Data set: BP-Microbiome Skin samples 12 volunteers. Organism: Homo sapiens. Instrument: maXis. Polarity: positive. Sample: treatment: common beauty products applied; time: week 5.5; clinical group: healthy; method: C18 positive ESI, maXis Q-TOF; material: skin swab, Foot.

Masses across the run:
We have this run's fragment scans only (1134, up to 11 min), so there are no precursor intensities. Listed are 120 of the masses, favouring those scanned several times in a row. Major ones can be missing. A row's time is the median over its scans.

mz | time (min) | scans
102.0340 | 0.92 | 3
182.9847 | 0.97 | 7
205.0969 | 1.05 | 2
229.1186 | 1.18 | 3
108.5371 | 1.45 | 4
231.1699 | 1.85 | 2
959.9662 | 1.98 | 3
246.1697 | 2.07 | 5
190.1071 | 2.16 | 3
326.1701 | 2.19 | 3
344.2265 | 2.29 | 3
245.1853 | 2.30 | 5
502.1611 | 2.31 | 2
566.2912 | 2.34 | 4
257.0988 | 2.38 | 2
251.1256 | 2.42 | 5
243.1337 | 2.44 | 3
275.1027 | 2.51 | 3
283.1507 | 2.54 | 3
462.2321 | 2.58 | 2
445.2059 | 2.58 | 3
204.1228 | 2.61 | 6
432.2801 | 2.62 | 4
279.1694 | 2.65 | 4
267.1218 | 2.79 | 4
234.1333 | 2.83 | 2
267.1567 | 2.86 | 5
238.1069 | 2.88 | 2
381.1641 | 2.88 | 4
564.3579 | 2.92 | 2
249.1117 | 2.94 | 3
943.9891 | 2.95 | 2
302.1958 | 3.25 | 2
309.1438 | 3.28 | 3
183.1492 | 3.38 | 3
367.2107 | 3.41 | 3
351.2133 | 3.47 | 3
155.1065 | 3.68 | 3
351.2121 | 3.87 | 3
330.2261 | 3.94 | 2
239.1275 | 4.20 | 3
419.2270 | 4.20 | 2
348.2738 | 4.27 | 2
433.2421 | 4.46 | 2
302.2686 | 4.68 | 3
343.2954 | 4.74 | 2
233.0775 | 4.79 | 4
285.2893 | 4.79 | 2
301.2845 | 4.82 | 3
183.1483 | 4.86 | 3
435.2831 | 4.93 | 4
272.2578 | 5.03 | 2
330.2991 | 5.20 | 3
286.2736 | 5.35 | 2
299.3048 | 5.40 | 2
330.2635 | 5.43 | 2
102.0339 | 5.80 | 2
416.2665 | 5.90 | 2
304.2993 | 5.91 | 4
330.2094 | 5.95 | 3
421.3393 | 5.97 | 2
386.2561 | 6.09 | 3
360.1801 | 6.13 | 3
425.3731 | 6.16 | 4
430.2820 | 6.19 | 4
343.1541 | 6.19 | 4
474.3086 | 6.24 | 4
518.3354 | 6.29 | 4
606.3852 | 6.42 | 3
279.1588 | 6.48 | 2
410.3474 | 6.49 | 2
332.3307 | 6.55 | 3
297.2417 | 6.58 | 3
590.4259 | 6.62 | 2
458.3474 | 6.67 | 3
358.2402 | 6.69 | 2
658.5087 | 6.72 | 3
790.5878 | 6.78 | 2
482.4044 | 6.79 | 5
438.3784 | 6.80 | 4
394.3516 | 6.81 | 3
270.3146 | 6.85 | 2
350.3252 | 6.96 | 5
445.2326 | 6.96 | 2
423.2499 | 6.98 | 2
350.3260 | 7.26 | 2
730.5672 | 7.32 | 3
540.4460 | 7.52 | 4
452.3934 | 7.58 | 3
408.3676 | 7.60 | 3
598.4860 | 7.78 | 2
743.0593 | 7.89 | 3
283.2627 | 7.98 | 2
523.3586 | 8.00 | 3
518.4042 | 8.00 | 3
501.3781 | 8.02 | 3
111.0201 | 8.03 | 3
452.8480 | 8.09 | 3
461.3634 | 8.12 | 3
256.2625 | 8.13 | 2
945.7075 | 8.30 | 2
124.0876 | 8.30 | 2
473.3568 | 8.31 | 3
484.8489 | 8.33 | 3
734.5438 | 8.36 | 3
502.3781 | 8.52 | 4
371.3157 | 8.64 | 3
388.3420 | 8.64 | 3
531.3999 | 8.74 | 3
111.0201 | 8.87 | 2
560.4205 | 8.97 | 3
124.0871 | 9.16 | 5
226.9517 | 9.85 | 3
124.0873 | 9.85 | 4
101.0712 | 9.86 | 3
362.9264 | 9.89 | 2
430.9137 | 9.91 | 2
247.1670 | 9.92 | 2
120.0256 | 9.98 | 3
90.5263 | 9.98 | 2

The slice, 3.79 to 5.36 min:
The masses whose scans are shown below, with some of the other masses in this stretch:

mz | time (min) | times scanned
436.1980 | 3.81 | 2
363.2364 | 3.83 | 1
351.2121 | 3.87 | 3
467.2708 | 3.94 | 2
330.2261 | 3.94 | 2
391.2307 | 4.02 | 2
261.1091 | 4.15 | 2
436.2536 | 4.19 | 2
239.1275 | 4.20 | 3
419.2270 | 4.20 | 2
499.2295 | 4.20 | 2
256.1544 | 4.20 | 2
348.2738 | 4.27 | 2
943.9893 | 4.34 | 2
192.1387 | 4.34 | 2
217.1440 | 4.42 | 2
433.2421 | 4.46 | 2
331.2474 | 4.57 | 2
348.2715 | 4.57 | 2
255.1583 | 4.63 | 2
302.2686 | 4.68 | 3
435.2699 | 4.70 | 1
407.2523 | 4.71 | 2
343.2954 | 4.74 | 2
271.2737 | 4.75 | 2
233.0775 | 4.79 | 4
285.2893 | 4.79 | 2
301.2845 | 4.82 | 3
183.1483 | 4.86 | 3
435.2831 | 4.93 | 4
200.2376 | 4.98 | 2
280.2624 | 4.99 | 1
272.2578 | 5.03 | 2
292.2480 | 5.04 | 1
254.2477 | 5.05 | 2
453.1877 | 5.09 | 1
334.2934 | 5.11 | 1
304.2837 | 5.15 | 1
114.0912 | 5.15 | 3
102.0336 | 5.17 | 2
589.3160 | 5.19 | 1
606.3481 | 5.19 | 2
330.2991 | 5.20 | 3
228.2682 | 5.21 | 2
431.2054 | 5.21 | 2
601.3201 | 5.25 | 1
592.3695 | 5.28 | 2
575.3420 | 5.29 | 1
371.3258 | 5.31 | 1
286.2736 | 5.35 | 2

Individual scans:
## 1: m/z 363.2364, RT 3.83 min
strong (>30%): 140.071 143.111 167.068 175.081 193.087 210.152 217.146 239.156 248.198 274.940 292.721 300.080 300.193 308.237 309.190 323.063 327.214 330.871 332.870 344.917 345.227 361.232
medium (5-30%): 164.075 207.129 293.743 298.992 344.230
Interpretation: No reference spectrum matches. No formula scored well. Precursor loses H2O to 345.227, 2 H2O to 327.214. Fragments with one fitting formula: 140.071 C7H10NO2+.

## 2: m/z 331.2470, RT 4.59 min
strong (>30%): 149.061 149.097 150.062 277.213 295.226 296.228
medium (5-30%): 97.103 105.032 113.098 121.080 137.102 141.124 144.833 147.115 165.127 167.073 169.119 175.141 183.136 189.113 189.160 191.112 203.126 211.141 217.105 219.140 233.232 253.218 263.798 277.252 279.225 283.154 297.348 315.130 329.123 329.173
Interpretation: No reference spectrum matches. No formula scored well. Precursor loses 2 H2O to 295.226.

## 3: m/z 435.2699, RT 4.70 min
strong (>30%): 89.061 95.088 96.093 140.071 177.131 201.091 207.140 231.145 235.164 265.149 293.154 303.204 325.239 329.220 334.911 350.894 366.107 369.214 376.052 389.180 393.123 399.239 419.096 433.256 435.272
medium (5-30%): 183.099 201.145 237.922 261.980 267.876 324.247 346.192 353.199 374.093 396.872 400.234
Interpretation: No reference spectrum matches. No formula scored well. Precursor loses H2O + NH3 to 400.234. Fragments with one fitting formula: 140.071 C7H10NO2+.

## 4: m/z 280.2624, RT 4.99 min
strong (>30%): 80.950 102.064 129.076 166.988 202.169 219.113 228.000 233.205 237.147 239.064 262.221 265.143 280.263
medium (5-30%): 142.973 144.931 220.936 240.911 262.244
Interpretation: Best ion formula, uncertain: C18H34NO+. A better scan would help confirm this. Much of the strong signal is not assigned to this ion.

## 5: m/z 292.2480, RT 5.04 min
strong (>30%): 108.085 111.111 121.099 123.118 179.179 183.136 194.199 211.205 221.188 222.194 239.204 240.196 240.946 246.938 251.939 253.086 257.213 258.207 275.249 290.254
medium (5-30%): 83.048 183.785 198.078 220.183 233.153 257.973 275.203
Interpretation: Best ion formula, uncertain: C15H34NO4+. Much of the strong signal is not assigned to this ion.

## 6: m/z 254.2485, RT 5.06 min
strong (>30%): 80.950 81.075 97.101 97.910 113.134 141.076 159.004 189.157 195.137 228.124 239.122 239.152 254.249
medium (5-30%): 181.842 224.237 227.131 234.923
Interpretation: Best ion formula, uncertain: C16H32NO+. This ion alone may not settle the call. Much of the strong signal is not assigned to this ion.

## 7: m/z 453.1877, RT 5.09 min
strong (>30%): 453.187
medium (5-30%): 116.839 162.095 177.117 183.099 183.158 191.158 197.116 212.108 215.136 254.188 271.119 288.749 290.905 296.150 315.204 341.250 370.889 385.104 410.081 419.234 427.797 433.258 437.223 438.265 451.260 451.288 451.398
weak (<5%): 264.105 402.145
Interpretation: Best ion formula, uncertain: C24H30NaO7+. This ion alone may not settle the call. Much of the strong signal is not assigned to this ion.

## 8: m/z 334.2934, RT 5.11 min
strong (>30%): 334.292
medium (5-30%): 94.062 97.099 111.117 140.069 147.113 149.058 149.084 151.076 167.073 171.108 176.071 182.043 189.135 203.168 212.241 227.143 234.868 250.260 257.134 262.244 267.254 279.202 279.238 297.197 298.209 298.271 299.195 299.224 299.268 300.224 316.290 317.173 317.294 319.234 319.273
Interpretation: Best ion formula, uncertain: C18H40NO4+. This ion alone may not settle the call. Much of the strong signal is not assigned to this ion.

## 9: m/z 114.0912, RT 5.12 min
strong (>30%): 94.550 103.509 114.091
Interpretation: Composition C6H12NO+; not identified further. A better scan would help confirm this.

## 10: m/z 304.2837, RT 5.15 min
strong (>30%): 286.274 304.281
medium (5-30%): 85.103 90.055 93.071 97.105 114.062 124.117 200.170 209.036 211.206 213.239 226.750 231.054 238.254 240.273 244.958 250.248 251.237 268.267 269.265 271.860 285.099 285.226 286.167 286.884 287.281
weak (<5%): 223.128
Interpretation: Best ion formula, uncertain: C17H38NO3+.

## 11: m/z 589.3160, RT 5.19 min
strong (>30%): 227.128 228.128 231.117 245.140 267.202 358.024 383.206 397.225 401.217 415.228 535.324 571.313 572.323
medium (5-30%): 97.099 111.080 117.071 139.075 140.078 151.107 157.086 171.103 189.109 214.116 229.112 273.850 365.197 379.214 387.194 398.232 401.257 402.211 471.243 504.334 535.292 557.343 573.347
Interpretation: Best ion formula, uncertain: C29H49O12+. This ion alone may not settle the call. Estimated probability 0.57.
Peak formulas, by exact mass: m/z 111.080 C7H11O+ | m/z 117.071 C9H9+ | m/z 139.075 C8H11O2+ | m/z 157.086 C8H13O3+ | m/z 171.103 C9H15O3+ | m/z 227.128 C12H19O4+ | m/z 231.117 C18H15+ | m/z 245.140 C12H21O5+ | m/z 365.197 C20H29O6+ | m/z 379.214 C21H31O6+ | m/z 383.206 C20H31O7+ | m/z 397.225 C21H33O7+ | m/z 401.217 C20H33O8+ | m/z 401.257 C21H37O7+ | m/z 471.243 C20H39O12+ | m/z 535.292 C29H43O9+ (3 H2O lost) | m/z 571.313 C29H47O11+ (H2O lost)

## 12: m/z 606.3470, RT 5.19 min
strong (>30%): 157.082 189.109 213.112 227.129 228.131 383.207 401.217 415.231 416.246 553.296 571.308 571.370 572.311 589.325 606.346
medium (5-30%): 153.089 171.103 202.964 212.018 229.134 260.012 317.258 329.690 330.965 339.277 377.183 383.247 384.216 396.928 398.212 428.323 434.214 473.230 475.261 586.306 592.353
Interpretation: Composition C29H52NO12+; not identified further. A better scan would help confirm this. Estimated probability 0.96.
Peak formulas, by exact mass: m/z 171.103 C9H15O3+ | m/z 212.018 C8H6NO6+ | m/z 213.112 C11H17O4+ | m/z 227.129 C12H19O4+ | m/z 377.183 C17H29O9+ | m/z 383.207 C20H31O7+ | m/z 401.217 C20H33O8+ | m/z 415.231 C21H35O8+ | m/z 416.246 C17H38NO10+ | m/z 553.296 C29H45O10+ (2 H2O + NH3 lost) | m/z 571.308 C29H47O11+ (H2O + NH3 lost) | m/z 589.325 C29H49O12+ (NH3 lost) | m/z 606.346 C29H52NO12+ precursor

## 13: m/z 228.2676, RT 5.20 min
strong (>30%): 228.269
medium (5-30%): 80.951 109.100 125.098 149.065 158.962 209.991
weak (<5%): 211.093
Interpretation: Best ion formula, uncertain: C15H34N+. A better scan would help confirm this.

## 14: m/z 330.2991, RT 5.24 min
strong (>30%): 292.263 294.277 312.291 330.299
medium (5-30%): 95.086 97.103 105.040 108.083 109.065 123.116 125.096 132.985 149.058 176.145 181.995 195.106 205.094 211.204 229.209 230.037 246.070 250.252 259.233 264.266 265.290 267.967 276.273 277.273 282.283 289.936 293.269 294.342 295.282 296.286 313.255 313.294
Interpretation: Best ion formula, uncertain: C19H40NO3+.

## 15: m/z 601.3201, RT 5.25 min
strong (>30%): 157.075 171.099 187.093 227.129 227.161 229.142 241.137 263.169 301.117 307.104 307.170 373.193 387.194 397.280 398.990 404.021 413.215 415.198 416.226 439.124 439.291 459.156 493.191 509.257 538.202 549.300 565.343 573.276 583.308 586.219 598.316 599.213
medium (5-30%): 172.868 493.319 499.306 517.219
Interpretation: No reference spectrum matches. No formula scored well. Precursor loses H2O to 583.308, HCl to 565.343.

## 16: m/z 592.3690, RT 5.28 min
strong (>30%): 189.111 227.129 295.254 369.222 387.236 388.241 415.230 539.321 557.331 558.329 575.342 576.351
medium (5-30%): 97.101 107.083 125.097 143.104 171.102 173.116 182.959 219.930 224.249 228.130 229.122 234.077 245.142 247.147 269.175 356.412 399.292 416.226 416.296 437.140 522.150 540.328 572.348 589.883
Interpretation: Best ion formula, uncertain: C29H54NO11+. This ion alone may not settle the call. Estimated probability 0.70.
Peak formulas, by exact mass: m/z 97.101 C7H13+ | m/z 125.097 C8H13O+ | m/z 171.102 C9H15O3+ | m/z 173.116 C9H17O3+ | m/z 189.111 C9H17O4+ | m/z 229.122 C15H17O2+ | m/z 234.077 C12H12NO4+ | m/z 247.147 C19H19+ | m/z 269.175 C15H25O4+ | m/z 387.236 C20H35O7+ | m/z 399.292 C26H39O3+ | m/z 415.230 C21H35O8+ | m/z 416.226 C20H34NO8+ | m/z 539.321 C29H47O9+ (2 H2O + NH3 lost) | m/z 557.331 C29H49O10+ (H2O + NH3 lost) | m/z 558.329 C28H48NO10+ | m/z 575.342 C29H51O11+ (NH3 lost)

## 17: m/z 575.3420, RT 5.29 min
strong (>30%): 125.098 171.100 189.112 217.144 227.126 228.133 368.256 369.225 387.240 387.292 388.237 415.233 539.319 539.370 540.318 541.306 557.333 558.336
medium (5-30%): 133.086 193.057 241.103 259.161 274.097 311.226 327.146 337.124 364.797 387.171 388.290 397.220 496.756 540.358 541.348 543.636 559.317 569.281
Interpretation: C29H51O11+; most likely C29H50O11 as [M+H]+. No structure assigned. Estimated probability 0.89. Likely class: Glycerolipids. A better scan would help confirm this.
Peak formulas, by exact mass: m/z 133.086 C6H13O3+ | m/z 171.100 C9H15O3+ | m/z 189.112 C9H17O4+ | m/z 217.144 C11H21O4+ | m/z 227.126 C12H19O4+ | m/z 327.146 C16H23O7+ | m/z 369.225 C20H33O6+ | m/z 387.240 C20H35O7+ | m/z 397.220 C21H33O7+ | m/z 415.233 C21H35O8+ | m/z 539.319 C29H47O9+ (2 H2O lost) | m/z 557.333 C29H49O10+ (H2O lost)

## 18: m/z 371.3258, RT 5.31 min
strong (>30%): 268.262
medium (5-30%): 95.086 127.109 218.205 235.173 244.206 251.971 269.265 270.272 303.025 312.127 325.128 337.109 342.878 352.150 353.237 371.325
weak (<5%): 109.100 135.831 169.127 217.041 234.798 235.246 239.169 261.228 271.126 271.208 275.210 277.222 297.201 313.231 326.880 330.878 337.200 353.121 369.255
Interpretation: Best ion formula, uncertain: C21H43N2O3+. Estimated probability 0.84.
Peak formulas, by exact mass: m/z 95.086 C7H11+ | m/z 109.100 C8H13+ | m/z 268.262 C17H34NO+ | m/z 371.325 C21H43N2O3+ precursor

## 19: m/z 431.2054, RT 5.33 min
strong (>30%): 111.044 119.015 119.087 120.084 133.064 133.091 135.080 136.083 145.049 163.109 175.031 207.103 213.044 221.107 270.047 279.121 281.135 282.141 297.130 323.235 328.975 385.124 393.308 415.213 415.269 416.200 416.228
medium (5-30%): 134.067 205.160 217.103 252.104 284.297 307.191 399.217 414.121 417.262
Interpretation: Best ion formula, uncertain: C24H31O7+.

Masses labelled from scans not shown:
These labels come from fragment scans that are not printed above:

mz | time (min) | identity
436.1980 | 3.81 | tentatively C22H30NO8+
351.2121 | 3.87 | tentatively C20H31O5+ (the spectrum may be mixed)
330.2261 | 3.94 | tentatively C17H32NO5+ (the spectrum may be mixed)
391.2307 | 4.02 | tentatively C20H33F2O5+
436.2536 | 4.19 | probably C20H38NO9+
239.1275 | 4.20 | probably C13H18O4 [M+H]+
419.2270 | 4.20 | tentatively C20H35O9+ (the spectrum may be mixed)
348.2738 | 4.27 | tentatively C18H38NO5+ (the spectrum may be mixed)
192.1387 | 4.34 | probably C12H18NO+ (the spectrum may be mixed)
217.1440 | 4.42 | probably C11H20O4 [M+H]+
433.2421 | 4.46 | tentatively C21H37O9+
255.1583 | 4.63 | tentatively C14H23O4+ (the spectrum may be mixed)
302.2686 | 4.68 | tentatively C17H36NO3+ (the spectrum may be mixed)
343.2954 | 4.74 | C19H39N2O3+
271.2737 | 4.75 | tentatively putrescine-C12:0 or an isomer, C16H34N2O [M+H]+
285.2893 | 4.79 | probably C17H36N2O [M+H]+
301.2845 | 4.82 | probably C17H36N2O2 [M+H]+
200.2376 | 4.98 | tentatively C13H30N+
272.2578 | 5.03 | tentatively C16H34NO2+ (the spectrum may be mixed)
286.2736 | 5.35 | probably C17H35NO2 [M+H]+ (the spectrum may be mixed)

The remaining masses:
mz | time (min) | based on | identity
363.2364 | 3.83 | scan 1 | no label
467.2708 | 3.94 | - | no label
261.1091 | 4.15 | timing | probably [M+Na]+ of the molecule that gives 239.1275 (C13H18O4)
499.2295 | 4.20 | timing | probably [2M+Na]+ of the molecule that gives 239.1275 (C13H18O4)
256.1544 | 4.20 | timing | probably [M+NH4]+ of the molecule that gives 239.1275 (C13H18O4)
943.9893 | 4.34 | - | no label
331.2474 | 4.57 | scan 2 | no label
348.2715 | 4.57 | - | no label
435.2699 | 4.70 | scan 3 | no label
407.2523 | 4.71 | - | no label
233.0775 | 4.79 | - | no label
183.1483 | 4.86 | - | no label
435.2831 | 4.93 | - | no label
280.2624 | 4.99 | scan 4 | tentatively C18H34NO+ (the spectrum may be mixed)
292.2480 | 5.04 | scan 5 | tentatively C15H34NO4+ (the spectrum may be mixed)
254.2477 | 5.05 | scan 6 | tentatively C16H32NO+ (the spectrum may be mixed)
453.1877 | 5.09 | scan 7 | tentatively C24H30NaO7+ (the spectrum may be mixed)
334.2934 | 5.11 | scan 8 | tentatively C18H40NO4+ (the spectrum may be mixed)
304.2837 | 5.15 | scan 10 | tentatively C17H38NO3+
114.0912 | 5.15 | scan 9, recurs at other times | probably C6H12NO+ (perhaps background, or a peak's tail)
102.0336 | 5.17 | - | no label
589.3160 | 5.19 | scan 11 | tentatively C29H49O12+
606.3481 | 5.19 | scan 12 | probably C29H52NO12+
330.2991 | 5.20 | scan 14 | tentatively C19H40NO3+
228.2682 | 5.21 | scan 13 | tentatively C15H34N+
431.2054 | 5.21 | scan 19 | tentatively C24H31O7+
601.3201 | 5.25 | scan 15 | no label
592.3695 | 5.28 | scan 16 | tentatively C29H54NO11+
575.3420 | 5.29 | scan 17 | probably C29H50O11 [M+H]+
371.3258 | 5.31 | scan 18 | tentatively C21H43N2O3+

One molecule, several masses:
- At 4.20 min, 4 masses probably come from one molecule, C13H18O4: 239.1275 [M+H]+, 261.1091 [M+Na]+, 256.1544 [M+NH4]+ and 499.2295 [2M+Na]+.